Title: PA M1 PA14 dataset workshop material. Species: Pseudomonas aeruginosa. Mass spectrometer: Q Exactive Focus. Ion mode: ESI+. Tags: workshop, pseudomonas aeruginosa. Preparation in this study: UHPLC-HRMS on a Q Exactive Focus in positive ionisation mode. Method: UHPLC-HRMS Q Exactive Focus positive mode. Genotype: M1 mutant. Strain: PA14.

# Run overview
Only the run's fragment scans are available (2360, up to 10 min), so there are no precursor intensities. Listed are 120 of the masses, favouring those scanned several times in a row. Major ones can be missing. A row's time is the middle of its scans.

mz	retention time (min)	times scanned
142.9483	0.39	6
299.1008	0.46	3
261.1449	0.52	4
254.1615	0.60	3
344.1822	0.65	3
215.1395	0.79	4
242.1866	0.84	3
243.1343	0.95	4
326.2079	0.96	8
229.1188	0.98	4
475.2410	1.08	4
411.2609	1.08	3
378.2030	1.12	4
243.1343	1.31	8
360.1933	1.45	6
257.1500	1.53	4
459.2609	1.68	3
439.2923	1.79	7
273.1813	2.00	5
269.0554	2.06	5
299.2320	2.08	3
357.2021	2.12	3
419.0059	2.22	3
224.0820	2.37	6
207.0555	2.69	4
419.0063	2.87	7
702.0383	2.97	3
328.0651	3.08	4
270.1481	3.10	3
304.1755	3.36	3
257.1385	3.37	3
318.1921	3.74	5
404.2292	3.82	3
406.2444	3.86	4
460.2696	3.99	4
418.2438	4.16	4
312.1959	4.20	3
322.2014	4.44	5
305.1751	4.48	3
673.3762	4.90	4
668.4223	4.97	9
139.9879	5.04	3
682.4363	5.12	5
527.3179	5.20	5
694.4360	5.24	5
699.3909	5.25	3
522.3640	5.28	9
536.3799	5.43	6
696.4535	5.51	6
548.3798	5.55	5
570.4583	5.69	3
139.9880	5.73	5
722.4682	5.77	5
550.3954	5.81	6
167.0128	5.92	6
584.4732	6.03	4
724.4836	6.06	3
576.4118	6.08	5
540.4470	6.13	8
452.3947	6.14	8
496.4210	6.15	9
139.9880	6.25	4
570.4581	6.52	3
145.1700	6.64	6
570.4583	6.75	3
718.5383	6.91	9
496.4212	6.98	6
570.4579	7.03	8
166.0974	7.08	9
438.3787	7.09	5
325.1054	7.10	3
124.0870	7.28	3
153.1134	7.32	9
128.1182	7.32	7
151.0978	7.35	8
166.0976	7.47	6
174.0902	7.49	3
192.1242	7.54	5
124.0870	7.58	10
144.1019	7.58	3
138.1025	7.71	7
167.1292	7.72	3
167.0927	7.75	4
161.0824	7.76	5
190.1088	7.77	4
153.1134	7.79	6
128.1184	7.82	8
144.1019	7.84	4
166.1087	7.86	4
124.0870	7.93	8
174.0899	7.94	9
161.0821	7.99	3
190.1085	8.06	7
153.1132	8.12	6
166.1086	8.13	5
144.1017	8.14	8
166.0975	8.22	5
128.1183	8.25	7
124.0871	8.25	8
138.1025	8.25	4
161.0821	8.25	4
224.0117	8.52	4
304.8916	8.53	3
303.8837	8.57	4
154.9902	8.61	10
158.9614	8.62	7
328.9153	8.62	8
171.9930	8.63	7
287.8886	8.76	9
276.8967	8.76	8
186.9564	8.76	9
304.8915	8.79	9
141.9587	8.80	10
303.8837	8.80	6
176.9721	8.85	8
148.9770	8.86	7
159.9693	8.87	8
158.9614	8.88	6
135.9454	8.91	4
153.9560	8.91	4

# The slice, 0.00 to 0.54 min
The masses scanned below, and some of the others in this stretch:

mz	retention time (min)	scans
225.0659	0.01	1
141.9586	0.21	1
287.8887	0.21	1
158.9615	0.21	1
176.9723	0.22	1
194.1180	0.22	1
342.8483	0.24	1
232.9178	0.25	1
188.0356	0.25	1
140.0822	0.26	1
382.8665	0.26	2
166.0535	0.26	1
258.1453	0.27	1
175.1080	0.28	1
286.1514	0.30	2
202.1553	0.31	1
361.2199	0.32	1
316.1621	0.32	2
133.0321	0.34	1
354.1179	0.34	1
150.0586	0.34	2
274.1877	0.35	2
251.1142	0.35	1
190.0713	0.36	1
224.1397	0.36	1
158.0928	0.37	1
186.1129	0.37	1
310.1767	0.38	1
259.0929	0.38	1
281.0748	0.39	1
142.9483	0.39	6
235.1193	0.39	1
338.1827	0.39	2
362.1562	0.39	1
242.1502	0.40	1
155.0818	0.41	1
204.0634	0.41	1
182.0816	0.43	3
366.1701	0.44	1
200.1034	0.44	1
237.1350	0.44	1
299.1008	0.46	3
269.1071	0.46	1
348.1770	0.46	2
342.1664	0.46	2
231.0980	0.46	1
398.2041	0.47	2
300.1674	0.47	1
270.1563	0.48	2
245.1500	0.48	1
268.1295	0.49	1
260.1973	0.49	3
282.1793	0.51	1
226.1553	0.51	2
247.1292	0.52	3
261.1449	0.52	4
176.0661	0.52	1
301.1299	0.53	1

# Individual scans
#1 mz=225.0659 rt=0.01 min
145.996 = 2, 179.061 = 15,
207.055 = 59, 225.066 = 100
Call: C13H9N2O2+; most likely C13H8N2O2 as [M+H]+. No structure assigned. Confidence 0.96.
Assigned peaks:
  179.061 C12H7N2+ (loss of CH2O2)
  207.055 C13H7N2O+ (loss of H2O)
  225.066 precursor
Structure candidates, most likely first:
  41% phenazine-1-carboxylic acid, O=C(O)c1cccc2nc3ccccc3nc12 as [M+H]+
  13% 2-(4-hydroxyphenylazo)benzoic acid, O=C(O)c1ccccc1N=Nc1ccc(O)cc1 as [M+H-H2O]+
  46% not listed

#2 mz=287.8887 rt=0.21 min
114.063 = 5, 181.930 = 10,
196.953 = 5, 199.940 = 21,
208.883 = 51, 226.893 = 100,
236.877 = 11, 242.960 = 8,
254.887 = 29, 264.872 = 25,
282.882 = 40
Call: Likely inorganic or metal-containing ion. Confidence 0.80.

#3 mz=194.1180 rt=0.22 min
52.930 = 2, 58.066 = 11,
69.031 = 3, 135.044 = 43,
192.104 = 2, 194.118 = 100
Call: C11H16NO2+; most likely C11H15NO2 as [M+H]+. No structure assigned. Confidence 0.90.
Assigned peaks:
  58.066 C3H8N+ (loss of C8H8O2)
  135.044 C8H7O2+ (loss of C3H9N)
  194.118 precursor
Structure candidates for C11H15NO2 [M+H]+, most likely first:
  11% 1,3-Benzodioxolylbutanamine, CCC(N)Cc1ccc2c(c1)OCO2
  7% CNC(C)Cc1cccc(C(=O)O)c1 (in silico)
  4% 3-[[ethyl(methyl)amino]methyl]benzoic acid, CCN(C)Cc1cccc(C(=O)O)c1
  78% not listed

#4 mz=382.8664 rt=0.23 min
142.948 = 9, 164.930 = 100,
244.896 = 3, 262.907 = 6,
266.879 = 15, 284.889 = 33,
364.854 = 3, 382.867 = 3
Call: Likely inorganic or metal-containing ion. Confidence 0.80.

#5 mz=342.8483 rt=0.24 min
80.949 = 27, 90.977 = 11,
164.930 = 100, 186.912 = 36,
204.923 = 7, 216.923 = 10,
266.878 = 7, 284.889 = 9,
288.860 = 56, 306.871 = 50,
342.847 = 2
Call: Likely inorganic or metal-containing ion. Confidence 0.80.

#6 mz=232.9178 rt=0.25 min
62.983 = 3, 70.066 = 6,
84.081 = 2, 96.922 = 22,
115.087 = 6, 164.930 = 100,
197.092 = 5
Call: Likely inorganic or metal-containing ion. Confidence 0.80.

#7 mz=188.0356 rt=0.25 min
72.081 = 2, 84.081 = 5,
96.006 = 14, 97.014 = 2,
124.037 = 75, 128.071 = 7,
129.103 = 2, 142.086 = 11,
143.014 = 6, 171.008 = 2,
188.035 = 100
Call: [M+Na]+ of C5H11NO3S: Methionine sulfoxide, C[S+]([O-])CCC(N)C(=O)O. Confidence 0.90.
Assigned peaks:
  84.081 C5H10N+ (loss of HNaO3S)
  96.006 C2H3NNaO2+ (loss of C3H8OS)
  124.037 C4H7NNaO2+ (loss of CH4OS)
  143.014 C4H8NaO2S+ (loss of CH3NO)
  188.035 precursor
Structure candidates for C5H11NO3S [M+Na]+, most likely first:
  90% Methionine sulfoxide, C[S+]([O-])CCC(N)C(=O)O
  10% not listed

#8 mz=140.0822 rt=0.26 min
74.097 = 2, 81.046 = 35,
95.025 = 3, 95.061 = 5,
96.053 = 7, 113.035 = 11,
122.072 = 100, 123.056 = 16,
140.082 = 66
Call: C6H10N3O+; most likely C6H9N3O as [M+H]+. No structure assigned. Confidence 0.74.
Assigned peaks:
  81.046 C4H5N2+ (loss of C2H5NO)
  95.061 C5H7N2+ (loss of CH3NO)
  122.072 C6H8N3+ (loss of H2O)
  123.056 C6H7N2O+ (loss of NH3)
  140.082 precursor
Structure candidates for C6H9N3O [M+H]+, most likely first:
  12% 2-amino-1-(1H-imidazol-5-yl)propan-1-one, CC(N)C(=O)c1cnc[nH]1
  5% 4-Amino-5-hydroxymethyl-2-methylpyrimidine, Cc1ncc(CO)c(=N)[nH]1
  83% not listed

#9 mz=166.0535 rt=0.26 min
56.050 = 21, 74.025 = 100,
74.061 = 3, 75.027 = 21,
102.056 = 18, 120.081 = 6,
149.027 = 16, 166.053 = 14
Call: Elutes with scan 7, and the two masses fit one molecule, C5H11NO3S, as [M+Na]+ there and [M+H]+ here. Likely Methionine sulfoxide, C[S+]([O-])CCC(N)C(=O)O (C5H11NO3S, [M+H]+). Confidence 0.86.
Assigned peaks:
  56.050 C3H6N+ (loss of C2H6O3S)
  74.025 C2H4NO2+ (loss of C3H8OS)
  102.056 C4H8NO2+ (*CCC(N)C(=O)O)
  149.027 C5H9O3S+ (loss of NH3)
  166.053 precursor
Structure candidates for C5H11NO3S [M+H]+, most likely first:
  86% Methionine sulfoxide, C[S+]([O-])CCC(N)C(=O)O
  14% not listed

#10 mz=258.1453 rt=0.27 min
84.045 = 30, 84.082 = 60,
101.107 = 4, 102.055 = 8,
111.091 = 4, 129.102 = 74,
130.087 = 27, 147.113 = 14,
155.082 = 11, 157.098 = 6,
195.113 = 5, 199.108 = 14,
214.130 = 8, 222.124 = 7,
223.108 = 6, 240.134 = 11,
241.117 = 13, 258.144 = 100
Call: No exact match. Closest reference: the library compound, NC(CCCCNC(=O)CCC(N)C(=O)O)C(=O)O ([M+H]+ 276.1554), shifted by -18.0106 (-H2O). Ion formula C11H20N3O4+. The formula is firmer than the structure.
Assigned peaks:
  84.045 C4H6NO+ (loss of C7H14N2O3)
  84.082 C5H10N+ (loss of C6H10N2O4)
  101.107 C5H13N2+ (loss of C6H7NO4)
  102.055 C4H8NO2+ (loss of C7H12N2O2)
  111.091 C6H11N2+ (loss of C5H9NO4)
  129.102 C6H13N2O+ (loss of C5H7NO3)
  130.087 C6H12NO2+ (loss of C5H8N2O2)
  147.113 C6H15N2O2+ (loss of C5H5NO2)
  195.113 C10H15N2O2+ (loss of CH5NO2)
  258.144 precursor

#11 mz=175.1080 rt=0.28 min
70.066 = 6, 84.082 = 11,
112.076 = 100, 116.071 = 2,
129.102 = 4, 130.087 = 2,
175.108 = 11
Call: Composition C7H15N2O3+; not identified further. Confidence 0.99.
Assigned peaks:
  70.066 C4H8N+ (loss of C3H7NO3)
  84.082 C5H10N+ (loss of C2H5NO3)
  112.076 C6H10NO+ (loss of CH5NO2)
  129.102 C6H13N2O+ (loss of CH2O2)
  175.108 precursor
Structure candidates for C7H14N2O3 [M+H]+, most likely first:
  27% N-epsilon-Formyl-L-lysine, NC(CCCCNC=O)C(=O)O
  73% not listed

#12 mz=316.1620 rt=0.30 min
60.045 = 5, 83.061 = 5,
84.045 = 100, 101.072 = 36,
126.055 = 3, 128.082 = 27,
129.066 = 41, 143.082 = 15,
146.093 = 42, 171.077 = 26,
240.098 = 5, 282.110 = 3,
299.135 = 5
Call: Composition C12H22N5O5+; not identified further. Confidence 1.00. Class: Carboxylic acids and derivatives.
Assigned peaks:
  60.045 C2H6NO+
  83.061 C4H7N2+
  84.045 C4H6NO+
  101.072 C4H9N2O+
  128.082 C5H10N3O+ (loss of C7H12N2O4)
  129.066 C5H9N2O2+ (loss of C7H13N3O3)
  143.082 C6H11N2O2+ (loss of C6H11N3O3)
  146.093 C5H12N3O2+ (loss of C7H10N2O3)
  171.077 C7H11N2O3+ (loss of C5H11N3O2)
  240.098 C10H14N3O4+ (loss of C2H8N2O)
  299.135 C12H19N4O5+ (loss of NH3)

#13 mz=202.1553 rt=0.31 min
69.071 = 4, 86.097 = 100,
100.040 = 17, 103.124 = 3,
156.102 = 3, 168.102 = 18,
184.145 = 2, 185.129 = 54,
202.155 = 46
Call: C9H20N3O2+; most likely C9H19N3O2 as [M+H]+. No structure assigned. Confidence 0.92. Class: Carboxylic acids and derivatives.
Assigned peaks:
  86.097 C5H12N+ (loss of C4H8N2O2)
  100.040 C4H6NO2+ (loss of C5H14N2)
  185.129 C9H17N2O2+ (loss of NH3)
  202.155 precursor
Structure candidates for C9H19N3O2 [M+H]+, most likely first:
  18% NCCCCCNC(=O)CCC(N)=O (in silico)
  82% not listed

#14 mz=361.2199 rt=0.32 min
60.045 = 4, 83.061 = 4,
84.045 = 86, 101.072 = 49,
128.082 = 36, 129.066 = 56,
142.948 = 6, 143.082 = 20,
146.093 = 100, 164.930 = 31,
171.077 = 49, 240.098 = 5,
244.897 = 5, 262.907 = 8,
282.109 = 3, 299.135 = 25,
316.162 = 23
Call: Mass differences fit C2H7N to 316.162. Tentative formulas, best first: C14H29N6O5+ 0.83. Top candidate: [M+H]+ of C14H28N6O5. If C14H29N6O5+: fragments: 316.162 C12H22N5O5+, 171.077 C7H11N2O3+, 146.093 C5H12N3O2+, 143.082 C6H11N2O2+, 129.066 C5H9N2O2+, 128.082 C5H10N3O+, 101.072 C4H9N2O+, 84.045 C4H6NO+, 83.061 C4H7N2+. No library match.

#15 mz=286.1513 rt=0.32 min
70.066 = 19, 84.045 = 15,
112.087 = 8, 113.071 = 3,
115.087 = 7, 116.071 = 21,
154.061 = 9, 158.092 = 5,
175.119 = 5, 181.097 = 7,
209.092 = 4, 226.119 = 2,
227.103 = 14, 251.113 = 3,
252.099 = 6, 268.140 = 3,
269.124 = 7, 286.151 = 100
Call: C11H20N5O4+; most likely C11H19N5O4 as [M+H]+. No structure assigned. Confidence 0.92. Class: Carboxylic acids and derivatives.
Assigned peaks:
  70.066 C4H8N+
  84.045 C4H6NO+
  112.087 C5H10N3+ (loss of C6H10N2O4)
  113.071 C5H9N2O+ (loss of C6H11N3O3)
  115.087 C5H11N2O+ (loss of C6H9N3O3)
  116.071 C5H10NO2+ (loss of C6H10N4O2)
  154.061 C6H8N3O2+ (loss of C5H12N2O2)
  158.092 C6H12N3O2+ (loss of C5H8N2O2)
  175.119 C6H15N4O2+ (loss of C5H5NO2)
  181.097 C9H13N2O2+ (loss of C2H7N3O2)
  209.092 C10H13N2O3+ (loss of CH7N3O)
  226.119 C10H16N3O3+ (loss of CH4N2O)
  227.103 C10H15N2O4+ (loss of CH5N3)
  269.124 C11H17N4O4+ (loss of NH3)
  286.151 precursor
Structure candidates for C11H19N5O4 [M+H]+, most likely first:
  17% NC(N)=NCCCC(NC(=O)C1CCC(=O)N1)C(=O)O
  83% not listed

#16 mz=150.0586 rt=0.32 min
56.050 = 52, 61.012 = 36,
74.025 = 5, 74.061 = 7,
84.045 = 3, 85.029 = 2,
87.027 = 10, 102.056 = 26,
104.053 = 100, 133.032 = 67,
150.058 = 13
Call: [M+H]+, C5H11NO2S, CSCCC(N)C(=O)O, Methionine [level 2].
Assigned peaks:
  56.050 C3H6N+ (loss of C2H6O2S)
  61.012 C2H5S+ (loss of C3H7NO2)
  74.025 C2H4NO2+ (loss of C3H8S)
  74.061 C3H8NO+ (loss of C2H4OS)
  84.045 C4H6NO+
  85.029 C4H5O2+
  87.027 C4H7S+ (loss of CH5NO2)
  102.056 C4H8NO2+ (loss of CH4S)
  104.053 C4H10NS+ (loss of CH2O2)
  133.032 C5H9O2S+ (loss of NH3)
  150.058 precursor

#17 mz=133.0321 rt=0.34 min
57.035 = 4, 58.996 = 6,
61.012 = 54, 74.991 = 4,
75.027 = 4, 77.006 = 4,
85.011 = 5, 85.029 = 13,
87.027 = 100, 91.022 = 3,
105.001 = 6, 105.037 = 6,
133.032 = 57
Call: Comes out with scan 16, and the two masses fit one molecule, C5H11NO2S, as [M+H]+ there and [M+H-NH3]+ here. That would make the ion C5H9O2S+.
Assigned peaks:
  57.035 C3H5O+ (loss of C2H4OS)
  58.996 C2H3S+ (loss of C3H6O2)
  61.012 C2H5S+ (loss of C3H4O2)
  85.011 C4H5S+ (loss of CH4O2)
  85.029 C4H5O2+ (loss of CH4S)
  87.027 C4H7S+ (loss of CH2O2)
  105.001 C3H5O2S+ (loss of C2H4)
  105.037 C4H9OS+ (loss of CO)
  133.032 precursor
Structure candidates for C5H8O2S [M+H]+, most likely first:
  42% 3-methylsulfanyloxolan-2-one, CSC1CCOC1=O
  58% not listed

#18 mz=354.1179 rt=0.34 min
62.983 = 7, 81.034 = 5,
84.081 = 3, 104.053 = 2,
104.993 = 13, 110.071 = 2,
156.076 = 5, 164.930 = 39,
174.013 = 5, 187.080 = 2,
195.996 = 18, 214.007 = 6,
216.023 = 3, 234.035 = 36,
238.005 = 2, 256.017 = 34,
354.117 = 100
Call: Composition C12H21KN5O5+; not identified further. Another ion of the same compound would help confirm this.

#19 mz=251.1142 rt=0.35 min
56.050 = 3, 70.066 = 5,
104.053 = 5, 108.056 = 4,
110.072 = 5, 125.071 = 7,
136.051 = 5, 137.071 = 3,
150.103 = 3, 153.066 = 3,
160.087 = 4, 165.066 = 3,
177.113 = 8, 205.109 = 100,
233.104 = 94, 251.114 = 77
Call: C11H15N4O3+; most likely C11H14N4O3 as [M+H]+. No structure assigned. Confidence 0.97.
Assigned peaks:
  70.066 C4H8N+ (loss of C7H7N3O3)
  110.072 C5H8N3+ (loss of C6H7NO3)
  125.071 C6H9N2O+ (loss of C5H6N2O2)
  136.051 C6H6N3O+ (loss of C5H9NO2)
  205.109 C10H13N4O+ (loss of CH2O2)
  233.104 C11H13N4O2+ (loss of H2O)
  251.114 precursor

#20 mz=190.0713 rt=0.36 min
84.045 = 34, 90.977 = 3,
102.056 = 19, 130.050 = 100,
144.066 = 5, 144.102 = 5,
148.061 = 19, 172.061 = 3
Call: N-acetyl-dl-glutamic acid, C7H11NO5, [M+H]+, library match (level 2). SMILES CC(O)=NC(CCC(=O)O)C(=O)O.
Assigned peaks:
  84.045 C4H6NO+ (loss of C3H6O4)
  102.056 C4H8NO2+ (loss of C3H4O3)
  130.050 C5H8NO3+ (*CC(N=C(C)O)C(=O)O)
  144.066 C6H10NO3+ (loss of CH2O2)
  148.061 C5H10NO4+ (loss of C2H2O)
  172.061 C7H10NO4+ (loss of H2O)

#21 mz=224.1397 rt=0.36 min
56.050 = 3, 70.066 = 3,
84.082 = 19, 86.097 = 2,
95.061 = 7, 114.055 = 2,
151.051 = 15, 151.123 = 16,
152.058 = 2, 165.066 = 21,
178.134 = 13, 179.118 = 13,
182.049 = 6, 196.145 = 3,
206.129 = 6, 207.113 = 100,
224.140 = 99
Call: Composition C11H18N3O2+; not identified further. Confidence 0.91.
Assigned peaks:
  84.082 C5H10N+ (loss of C6H8N2O2)
  95.061 C5H7N2+ (loss of C6H11NO2)
  151.051 C7H7N2O2+ (loss of C4H11N)
  151.123 C9H15N2+ (loss of C2H3NO2)
  165.066 C8H9N2O2+ (loss of C3H9N)
  178.134 C10H16N3+ (loss of CH2O2)
  179.118 C10H15N2O+ (loss of CH3NO)
  206.129 C11H16N3O+ (loss of H2O)
  207.113 C11H15N2O2+ (loss of NH3)
  224.140 precursor

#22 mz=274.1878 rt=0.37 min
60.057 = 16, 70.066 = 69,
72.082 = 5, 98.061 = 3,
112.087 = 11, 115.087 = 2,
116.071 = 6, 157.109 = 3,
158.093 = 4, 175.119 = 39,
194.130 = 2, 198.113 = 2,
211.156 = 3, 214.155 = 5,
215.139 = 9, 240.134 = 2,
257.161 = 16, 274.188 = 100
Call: C11H24N5O3+; most likely C11H23N5O3 as [M+H]+. No structure assigned. Confidence 1.00.
Assigned peaks:
  70.066 C4H8N+
  72.082 C4H10N+
  98.061 C5H8NO+ (loss of C6H16N4O2)
  112.087 C5H10N3+ (loss of C6H14N2O3)
  116.071 C5H10NO2+ (loss of C6H14N4O)
  157.109 C6H13N4O+ (loss of C5H11NO2)
  158.093 C6H12N3O2+ (loss of C5H12N2O)
  175.119 C6H15N4O2+ (loss of C5H9NO)
  211.156 C10H19N4O+ (loss of CH5NO2)
  214.155 C10H20N3O2+ (loss of CH4N2O)
  215.139 C10H19N2O3+ (loss of CH5N3)
  257.161 C11H21N4O3+ (loss of NH3)
  274.188 precursor
Structure candidates for C11H23N5O3 [M+H]+, most likely first:
  20% Arg-Val, CC(C)C(NC(=O)C(N)CCCNC(=N)N)C(=O)O
  80% not listed

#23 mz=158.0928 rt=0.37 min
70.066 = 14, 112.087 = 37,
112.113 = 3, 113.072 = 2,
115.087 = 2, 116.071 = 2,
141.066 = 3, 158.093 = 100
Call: C6H12N3O2+; most likely C6H11N3O2 as [M+H]+. No structure assigned. Confidence 0.98.
Assigned peaks:
  70.066 C4H8N+ (loss of C2H4N2O2)
  112.087 C5H10N3+ (loss of CH2O2)
  113.072 C5H9N2O+ (loss of CH3NO)
  115.087 C5H11N2O+ (loss of HNCO)
  116.071 C5H10NO2+ (loss of CH2N2)
  141.066 C6H9N2O2+ (loss of NH3)
  158.093 precursor
Structure candidates for C6H11N3O2 [M+H]+, most likely first:
  30% 2-amino-5-(cyanoamino)pentanoic acid, N#CNCCCC(N)C(=O)O
  23% NC1=NCCCC(C(=O)O)N1
  4% 2-amino-2-(propyliminomethylimino)acetic acid, CCCN=CN=C(N)C(=O)O
  43% not listed

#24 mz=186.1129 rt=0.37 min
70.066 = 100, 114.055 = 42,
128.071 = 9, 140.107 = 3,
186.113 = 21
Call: C9H16NO3+; most likely C9H15NO3 as [M+H]+. No structure assigned. Confidence 0.83.
Assigned peaks:
  70.066 C4H8N+ (loss of C5H8O3)
  114.055 C5H8NO2+ (loss of C4H8O)
  128.071 C6H10NO2+ (loss of C3H6O)
  186.113 precursor
Structure candidates for C9H15NO3 [M+H]+, most likely first:
  14% O=C(OCC=CCO)C1CCCN1 (in silico)
  86% not listed

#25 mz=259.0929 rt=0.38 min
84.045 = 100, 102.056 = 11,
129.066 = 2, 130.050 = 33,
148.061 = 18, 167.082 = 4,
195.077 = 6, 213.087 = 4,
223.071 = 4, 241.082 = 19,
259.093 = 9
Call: Tentatively Glu-glu, NC(CCC(=O)O)C(=O)NC(CCC(=O)O)C(=O)O or a related isomer (C10H16N2O7, [M+H-H2O]+). Confidence 0.54.
Assigned peaks:
  84.045 C4H6NO+ (loss of C6H9NO5)
  102.056 C4H8NO2+ (loss of C6H7NO4)
  130.050 C5H8NO3+ (loss of C5H7NO3)
  148.061 C5H10NO4+ (loss of C5H5NO2)
  195.077 C9H11N2O3+ (loss of CH2O2 + H2O)
  223.071 C10H11N2O4+ (loss of 2 H2O)
  241.082 C10H13N2O5+ (loss of H2O)
  259.093 precursor

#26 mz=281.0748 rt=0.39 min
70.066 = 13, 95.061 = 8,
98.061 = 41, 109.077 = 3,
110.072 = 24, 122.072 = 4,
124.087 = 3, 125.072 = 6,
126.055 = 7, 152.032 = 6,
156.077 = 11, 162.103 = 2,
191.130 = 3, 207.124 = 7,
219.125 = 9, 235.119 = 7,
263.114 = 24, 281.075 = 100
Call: Composition C10H14N2NaO6+; not identified further. Another ion of the same compound would help confirm this.

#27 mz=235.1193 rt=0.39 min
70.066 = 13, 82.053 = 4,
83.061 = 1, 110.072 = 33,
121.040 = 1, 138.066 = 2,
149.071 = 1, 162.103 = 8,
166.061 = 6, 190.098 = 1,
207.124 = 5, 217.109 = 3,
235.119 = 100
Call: Composition C11H15N4O2+; not identified further. Confidence 1.00.
Assigned peaks:
  70.066 C4H8N+ (loss of C7H7N3O2)
  110.072 C5H8N3+ (loss of C6H7NO2)
  138.066 C6H8N3O+ (loss of C5H7NO)
  162.103 C9H12N3+ (loss of C2H3NO2)
  166.061 C7H8N3O2+ (loss of C4H7N)
  207.124 C10H15N4O+ (loss of CO)
  217.109 C11H13N4O+ (loss of H2O)
  235.119 precursor

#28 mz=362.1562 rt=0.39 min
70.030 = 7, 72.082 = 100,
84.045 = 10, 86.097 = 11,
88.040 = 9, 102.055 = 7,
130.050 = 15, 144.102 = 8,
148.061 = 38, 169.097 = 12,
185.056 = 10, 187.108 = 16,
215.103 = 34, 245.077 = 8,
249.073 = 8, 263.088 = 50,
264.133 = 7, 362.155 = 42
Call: Tentatively Val-Asp-Glu, CC(C)C(N)C(=O)NC(CC(=O)O)C(=O)NC(CCC(=O)O)C(=O)O or a related isomer (C14H23N3O8, [M+H]+). Confidence 0.52.
Assigned peaks:
  70.030 C3H4NO+
  72.082 C4H10N+
  84.045 C4H6NO+
  86.097 C5H12N+
  88.040 C3H6NO2+
  102.055 C4H8NO2+
  130.050 C5H8NO3+
  144.102 C7H14NO2+
  148.061 C5H10NO4+
  169.097 C8H13N2O2+ (loss of C6H11NO6)
  185.056 C7H9N2O4+ (loss of C7H15NO4)
  187.108 C8H15N2O3+ (loss of C6H9NO5)
  215.103 C9H15N2O4+ (loss of C5H9NO4)
  245.077 C9H13N2O6+ (loss of C5H11NO2)
  249.073 C8H13N2O7+ (loss of C6H11NO)
  263.088 C9H15N2O7+ (loss of C5H9NO)
  362.155 precursor
Structure candidates for C14H23N3O8 [M+H]+, most likely first:
  25% Val-Asp-Glu, CC(C)C(N)C(=O)NC(CC(=O)O)C(=O)NC(CCC(=O)O)C(=O)O
  4% CC(C)C(N)C(=O)NC(CC(=O)NC(CCC(=O)O)C(=O)O)C(=O)O (in silico)
  71% not listed

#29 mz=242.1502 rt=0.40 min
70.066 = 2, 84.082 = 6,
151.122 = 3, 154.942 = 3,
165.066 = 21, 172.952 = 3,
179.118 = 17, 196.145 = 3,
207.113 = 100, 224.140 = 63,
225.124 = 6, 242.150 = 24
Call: Composition C11H20N3O3+; not identified further. Confidence 0.97.
Assigned peaks:
  84.082 C5H10N+ (loss of C6H10N2O3)
  165.066 C8H9N2O2+
  179.118 C10H15N2O+ (loss of CH5NO2)
  207.113 C11H15N2O2+ (loss of H2O + NH3)
  224.140 C11H18N3O2+ (loss of H2O)
  225.124 C11H17N2O3+ (loss of NH3)
  242.150 precursor

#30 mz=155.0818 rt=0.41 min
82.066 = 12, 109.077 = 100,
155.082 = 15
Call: C7H11N2O2+; most likely C7H10N2O2 as [M+H]+. No structure assigned. Confidence 0.96.
Assigned peaks:
  82.066 C5H8N+ (loss of C2H3NO2)
  109.077 C6H9N2+ (loss of CH2O2)
  155.082 precursor

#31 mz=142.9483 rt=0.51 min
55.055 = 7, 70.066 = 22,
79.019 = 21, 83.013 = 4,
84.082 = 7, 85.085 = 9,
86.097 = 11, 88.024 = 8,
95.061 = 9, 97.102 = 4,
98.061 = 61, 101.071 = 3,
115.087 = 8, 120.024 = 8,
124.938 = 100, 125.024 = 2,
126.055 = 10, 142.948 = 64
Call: Mass differences fit H2O to 124.938. No confident formula. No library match.

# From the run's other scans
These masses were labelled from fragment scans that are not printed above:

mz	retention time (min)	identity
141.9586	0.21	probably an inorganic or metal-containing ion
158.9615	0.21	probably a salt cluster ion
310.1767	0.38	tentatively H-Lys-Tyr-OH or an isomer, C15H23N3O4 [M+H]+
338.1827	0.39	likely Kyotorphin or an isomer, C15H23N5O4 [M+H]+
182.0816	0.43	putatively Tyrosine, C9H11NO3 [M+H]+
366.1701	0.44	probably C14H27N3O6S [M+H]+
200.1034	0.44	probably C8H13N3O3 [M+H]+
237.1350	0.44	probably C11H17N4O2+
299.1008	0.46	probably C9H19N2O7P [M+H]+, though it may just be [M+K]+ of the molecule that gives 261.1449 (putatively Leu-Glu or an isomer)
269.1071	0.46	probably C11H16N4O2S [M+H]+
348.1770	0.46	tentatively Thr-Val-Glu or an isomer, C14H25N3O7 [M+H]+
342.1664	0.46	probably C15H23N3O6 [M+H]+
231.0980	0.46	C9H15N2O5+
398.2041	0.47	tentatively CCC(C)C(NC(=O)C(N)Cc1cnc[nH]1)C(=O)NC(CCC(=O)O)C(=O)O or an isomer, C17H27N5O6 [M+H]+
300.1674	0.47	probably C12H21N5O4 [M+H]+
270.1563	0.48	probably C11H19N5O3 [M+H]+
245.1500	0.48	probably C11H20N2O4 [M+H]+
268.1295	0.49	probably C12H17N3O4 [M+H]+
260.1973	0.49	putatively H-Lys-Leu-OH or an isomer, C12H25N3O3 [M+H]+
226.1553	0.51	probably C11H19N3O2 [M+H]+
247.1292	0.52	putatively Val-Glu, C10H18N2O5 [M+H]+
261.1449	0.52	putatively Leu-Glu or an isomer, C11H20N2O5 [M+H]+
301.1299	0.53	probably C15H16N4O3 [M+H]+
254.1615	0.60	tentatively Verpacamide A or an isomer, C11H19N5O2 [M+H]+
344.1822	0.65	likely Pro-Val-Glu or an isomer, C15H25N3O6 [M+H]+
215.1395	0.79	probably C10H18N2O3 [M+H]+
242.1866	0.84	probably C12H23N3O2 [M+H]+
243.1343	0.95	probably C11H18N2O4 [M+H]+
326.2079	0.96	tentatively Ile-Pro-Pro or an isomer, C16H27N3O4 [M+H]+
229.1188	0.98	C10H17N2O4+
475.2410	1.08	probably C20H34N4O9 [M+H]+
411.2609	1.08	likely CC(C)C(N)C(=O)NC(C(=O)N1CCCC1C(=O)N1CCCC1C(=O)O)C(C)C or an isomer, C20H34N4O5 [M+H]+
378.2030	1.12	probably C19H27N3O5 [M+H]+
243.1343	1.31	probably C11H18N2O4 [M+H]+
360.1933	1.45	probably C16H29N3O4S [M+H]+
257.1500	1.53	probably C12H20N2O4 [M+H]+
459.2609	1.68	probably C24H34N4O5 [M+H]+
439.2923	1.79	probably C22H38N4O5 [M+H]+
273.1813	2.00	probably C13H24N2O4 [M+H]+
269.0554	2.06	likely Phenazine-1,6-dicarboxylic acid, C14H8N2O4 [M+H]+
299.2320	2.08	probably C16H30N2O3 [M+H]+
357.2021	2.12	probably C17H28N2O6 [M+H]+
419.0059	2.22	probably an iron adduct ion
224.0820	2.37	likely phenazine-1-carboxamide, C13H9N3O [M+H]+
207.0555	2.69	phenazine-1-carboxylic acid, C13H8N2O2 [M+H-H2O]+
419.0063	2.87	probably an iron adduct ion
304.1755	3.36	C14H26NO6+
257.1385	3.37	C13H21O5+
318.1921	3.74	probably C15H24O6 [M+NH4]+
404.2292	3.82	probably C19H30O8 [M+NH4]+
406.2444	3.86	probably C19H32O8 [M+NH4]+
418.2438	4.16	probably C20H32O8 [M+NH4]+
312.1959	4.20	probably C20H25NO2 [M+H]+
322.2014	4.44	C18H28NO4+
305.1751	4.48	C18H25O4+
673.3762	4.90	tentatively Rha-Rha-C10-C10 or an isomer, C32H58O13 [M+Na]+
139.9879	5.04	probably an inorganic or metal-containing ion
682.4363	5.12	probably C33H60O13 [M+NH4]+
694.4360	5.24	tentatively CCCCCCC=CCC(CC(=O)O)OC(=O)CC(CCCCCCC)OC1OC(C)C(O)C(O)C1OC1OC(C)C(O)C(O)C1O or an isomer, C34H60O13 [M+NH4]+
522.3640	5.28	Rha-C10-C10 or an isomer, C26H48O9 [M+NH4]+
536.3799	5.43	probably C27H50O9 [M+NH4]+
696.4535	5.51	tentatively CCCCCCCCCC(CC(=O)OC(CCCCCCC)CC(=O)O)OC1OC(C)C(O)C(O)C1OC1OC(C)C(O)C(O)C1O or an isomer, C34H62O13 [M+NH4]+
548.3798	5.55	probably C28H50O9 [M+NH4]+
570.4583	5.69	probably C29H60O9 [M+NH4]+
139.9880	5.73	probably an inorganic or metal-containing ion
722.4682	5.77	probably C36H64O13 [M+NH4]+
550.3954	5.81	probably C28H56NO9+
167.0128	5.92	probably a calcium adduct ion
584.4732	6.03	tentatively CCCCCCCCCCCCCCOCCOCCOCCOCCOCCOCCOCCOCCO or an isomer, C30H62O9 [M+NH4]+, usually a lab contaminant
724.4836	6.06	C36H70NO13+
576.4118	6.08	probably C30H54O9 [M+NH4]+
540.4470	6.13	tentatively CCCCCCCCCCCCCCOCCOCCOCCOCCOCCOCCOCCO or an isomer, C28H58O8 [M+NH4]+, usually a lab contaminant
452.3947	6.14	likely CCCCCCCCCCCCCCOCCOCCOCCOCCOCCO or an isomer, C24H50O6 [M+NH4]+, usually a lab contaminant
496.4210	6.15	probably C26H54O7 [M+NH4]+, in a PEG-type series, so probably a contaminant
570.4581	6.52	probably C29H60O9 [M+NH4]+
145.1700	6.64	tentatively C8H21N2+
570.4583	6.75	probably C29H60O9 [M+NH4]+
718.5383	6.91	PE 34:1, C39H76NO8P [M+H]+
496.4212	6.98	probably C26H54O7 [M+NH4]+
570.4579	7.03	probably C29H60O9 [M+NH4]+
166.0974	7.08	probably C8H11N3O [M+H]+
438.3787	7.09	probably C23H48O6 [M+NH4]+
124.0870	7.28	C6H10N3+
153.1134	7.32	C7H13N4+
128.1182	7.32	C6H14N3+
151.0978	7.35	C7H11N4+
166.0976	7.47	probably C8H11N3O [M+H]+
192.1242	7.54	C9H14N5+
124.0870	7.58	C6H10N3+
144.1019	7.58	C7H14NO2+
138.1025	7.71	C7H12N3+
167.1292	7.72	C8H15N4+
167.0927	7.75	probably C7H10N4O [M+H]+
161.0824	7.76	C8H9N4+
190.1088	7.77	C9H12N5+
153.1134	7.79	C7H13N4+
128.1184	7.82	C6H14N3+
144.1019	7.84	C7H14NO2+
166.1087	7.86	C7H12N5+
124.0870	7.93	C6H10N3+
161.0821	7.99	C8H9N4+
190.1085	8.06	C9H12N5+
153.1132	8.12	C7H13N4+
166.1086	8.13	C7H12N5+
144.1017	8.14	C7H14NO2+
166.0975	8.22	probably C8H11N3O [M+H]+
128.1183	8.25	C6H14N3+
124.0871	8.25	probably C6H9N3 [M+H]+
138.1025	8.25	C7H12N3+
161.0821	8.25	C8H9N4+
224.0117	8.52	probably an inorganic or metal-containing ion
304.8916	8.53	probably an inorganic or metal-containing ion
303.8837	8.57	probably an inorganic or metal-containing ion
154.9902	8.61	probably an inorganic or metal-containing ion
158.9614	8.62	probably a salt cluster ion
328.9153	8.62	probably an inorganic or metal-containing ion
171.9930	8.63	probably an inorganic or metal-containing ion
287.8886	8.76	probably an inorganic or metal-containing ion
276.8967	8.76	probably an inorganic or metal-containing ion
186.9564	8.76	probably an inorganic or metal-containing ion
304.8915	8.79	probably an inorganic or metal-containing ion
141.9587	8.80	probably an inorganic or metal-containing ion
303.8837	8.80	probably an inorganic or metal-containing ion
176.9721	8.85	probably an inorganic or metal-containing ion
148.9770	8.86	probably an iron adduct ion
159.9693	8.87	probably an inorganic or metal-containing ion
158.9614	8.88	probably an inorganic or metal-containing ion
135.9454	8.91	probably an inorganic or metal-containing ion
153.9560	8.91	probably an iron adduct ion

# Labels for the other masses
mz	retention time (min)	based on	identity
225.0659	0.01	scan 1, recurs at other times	probably C13H8N2O2 [M+H]+ (perhaps background, or a peak's tail)
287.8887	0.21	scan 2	probably an inorganic or metal-containing ion
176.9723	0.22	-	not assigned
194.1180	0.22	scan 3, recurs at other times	probably C11H15NO2 [M+H]+ (perhaps background, or a peak's tail)
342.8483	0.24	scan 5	probably an inorganic or metal-containing ion
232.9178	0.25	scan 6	probably an inorganic or metal-containing ion
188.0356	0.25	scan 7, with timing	probably [M+Na]+ of the molecule that gives 166.0535 (likely Methionine sulfoxide)
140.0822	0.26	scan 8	probably C6H9N3O [M+H]+
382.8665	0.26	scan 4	probably an inorganic or metal-containing ion
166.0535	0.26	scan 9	likely Methionine sulfoxide, C5H11NO3S [M+H]+
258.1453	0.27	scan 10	C11H20N3O4+
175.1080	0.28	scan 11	C7H15N2O3+
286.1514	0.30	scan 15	probably C11H19N5O4 [M+H]+
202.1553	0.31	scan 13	probably C9H19N3O2 [M+H]+
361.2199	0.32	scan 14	not assigned
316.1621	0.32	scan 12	C12H22N5O5+
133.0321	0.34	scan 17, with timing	probably [M+H-NH3]+ of the molecule that gives 150.0586 (putatively Methionine)
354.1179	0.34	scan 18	probably C12H21KN5O5+
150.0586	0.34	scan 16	putatively Methionine, C5H11NO2S [M+H]+
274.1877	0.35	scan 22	probably C11H23N5O3 [M+H]+
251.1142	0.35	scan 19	probably C11H14N4O3 [M+H]+
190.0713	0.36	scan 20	putatively N-acetyl-dl-glutamic acid, C7H11NO5 [M+H]+
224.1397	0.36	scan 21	C11H18N3O2+
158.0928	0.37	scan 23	probably C6H11N3O2 [M+H]+
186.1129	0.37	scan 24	probably C9H15NO3 [M+H]+
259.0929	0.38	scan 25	tentatively Glu-glu or an isomer, C10H16N2O7 [M+H-H2O]+
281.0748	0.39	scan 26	probably C10H14N2NaO6+
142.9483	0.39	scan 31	not assigned
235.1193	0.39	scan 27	C11H15N4O2+
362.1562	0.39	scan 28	tentatively Val-Asp-Glu or an isomer, C14H23N3O8 [M+H]+
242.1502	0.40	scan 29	C11H20N3O3+
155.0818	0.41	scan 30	probably C7H10N2O2 [M+H]+
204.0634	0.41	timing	probably [M+Na]+ of the molecule that gives 182.0816 (putatively Tyrosine)
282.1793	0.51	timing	probably [M+Na]+ of the molecule that gives 260.1973 (putatively H-Lys-Leu-OH or an isomer)
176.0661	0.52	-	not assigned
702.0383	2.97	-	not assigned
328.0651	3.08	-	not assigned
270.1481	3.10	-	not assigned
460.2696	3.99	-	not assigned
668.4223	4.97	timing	probably [M+NH4]+ of the molecule that gives 673.3762 (tentatively Rha-Rha-C10-C10 or an isomer)
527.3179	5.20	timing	probably [M+Na]+ of the molecule that gives 522.3640 (Rha-C10-C10 or an isomer)
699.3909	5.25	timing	probably [M+Na]+ of the molecule that gives 694.4360 (C34H60O13)
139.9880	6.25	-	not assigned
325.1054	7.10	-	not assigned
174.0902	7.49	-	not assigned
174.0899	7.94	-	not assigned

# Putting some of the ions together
- At 0.26 min, 2 masses probably come from one molecule, likely Methionine sulfoxide (C5H11NO3S): 166.0535 [M+H]+ and 188.0356 [M+Na]+.
- At 0.34 min, 2 masses probably come from one molecule, putatively Methionine (C5H11NO2S): 150.0586 [M+H]+ and 133.0321 [M+H-NH3]+.
- At 0.43 min, 2 masses probably come from one molecule, putatively Tyrosine (C9H11NO3): 182.0816 [M+H]+ and 204.0634 [M+Na]+.
- At 0.49 min, 2 masses probably come from one molecule, putatively H-Lys-Leu-OH or an isomer (C12H25N3O3): 260.1973 [M+H]+ and 282.1793 [M+Na]+.
- At 4.90 min, 2 masses probably come from one molecule, tentatively Rha-Rha-C10-C10 or an isomer (C32H58O13): 673.3762 [M+Na]+ and 668.4223 [M+NH4]+.
- At 5.24 min, 2 masses probably come from one molecule, tentatively CCCCCCC=CCC(CC(=O)O)OC(=O)CC(CCCCCCC)OC1OC(C)C(O)C(O)C1OC1OC(C)C(O)C(O)C1O or an isomer (C34H60O13): 694.4360 [M+NH4]+ and 699.3909 [M+Na]+.
- At 5.28 min, 2 masses probably come from one molecule, Rha-C10-C10 or an isomer (C26H48O9): 522.3640 [M+NH4]+ and 527.3179 [M+Na]+.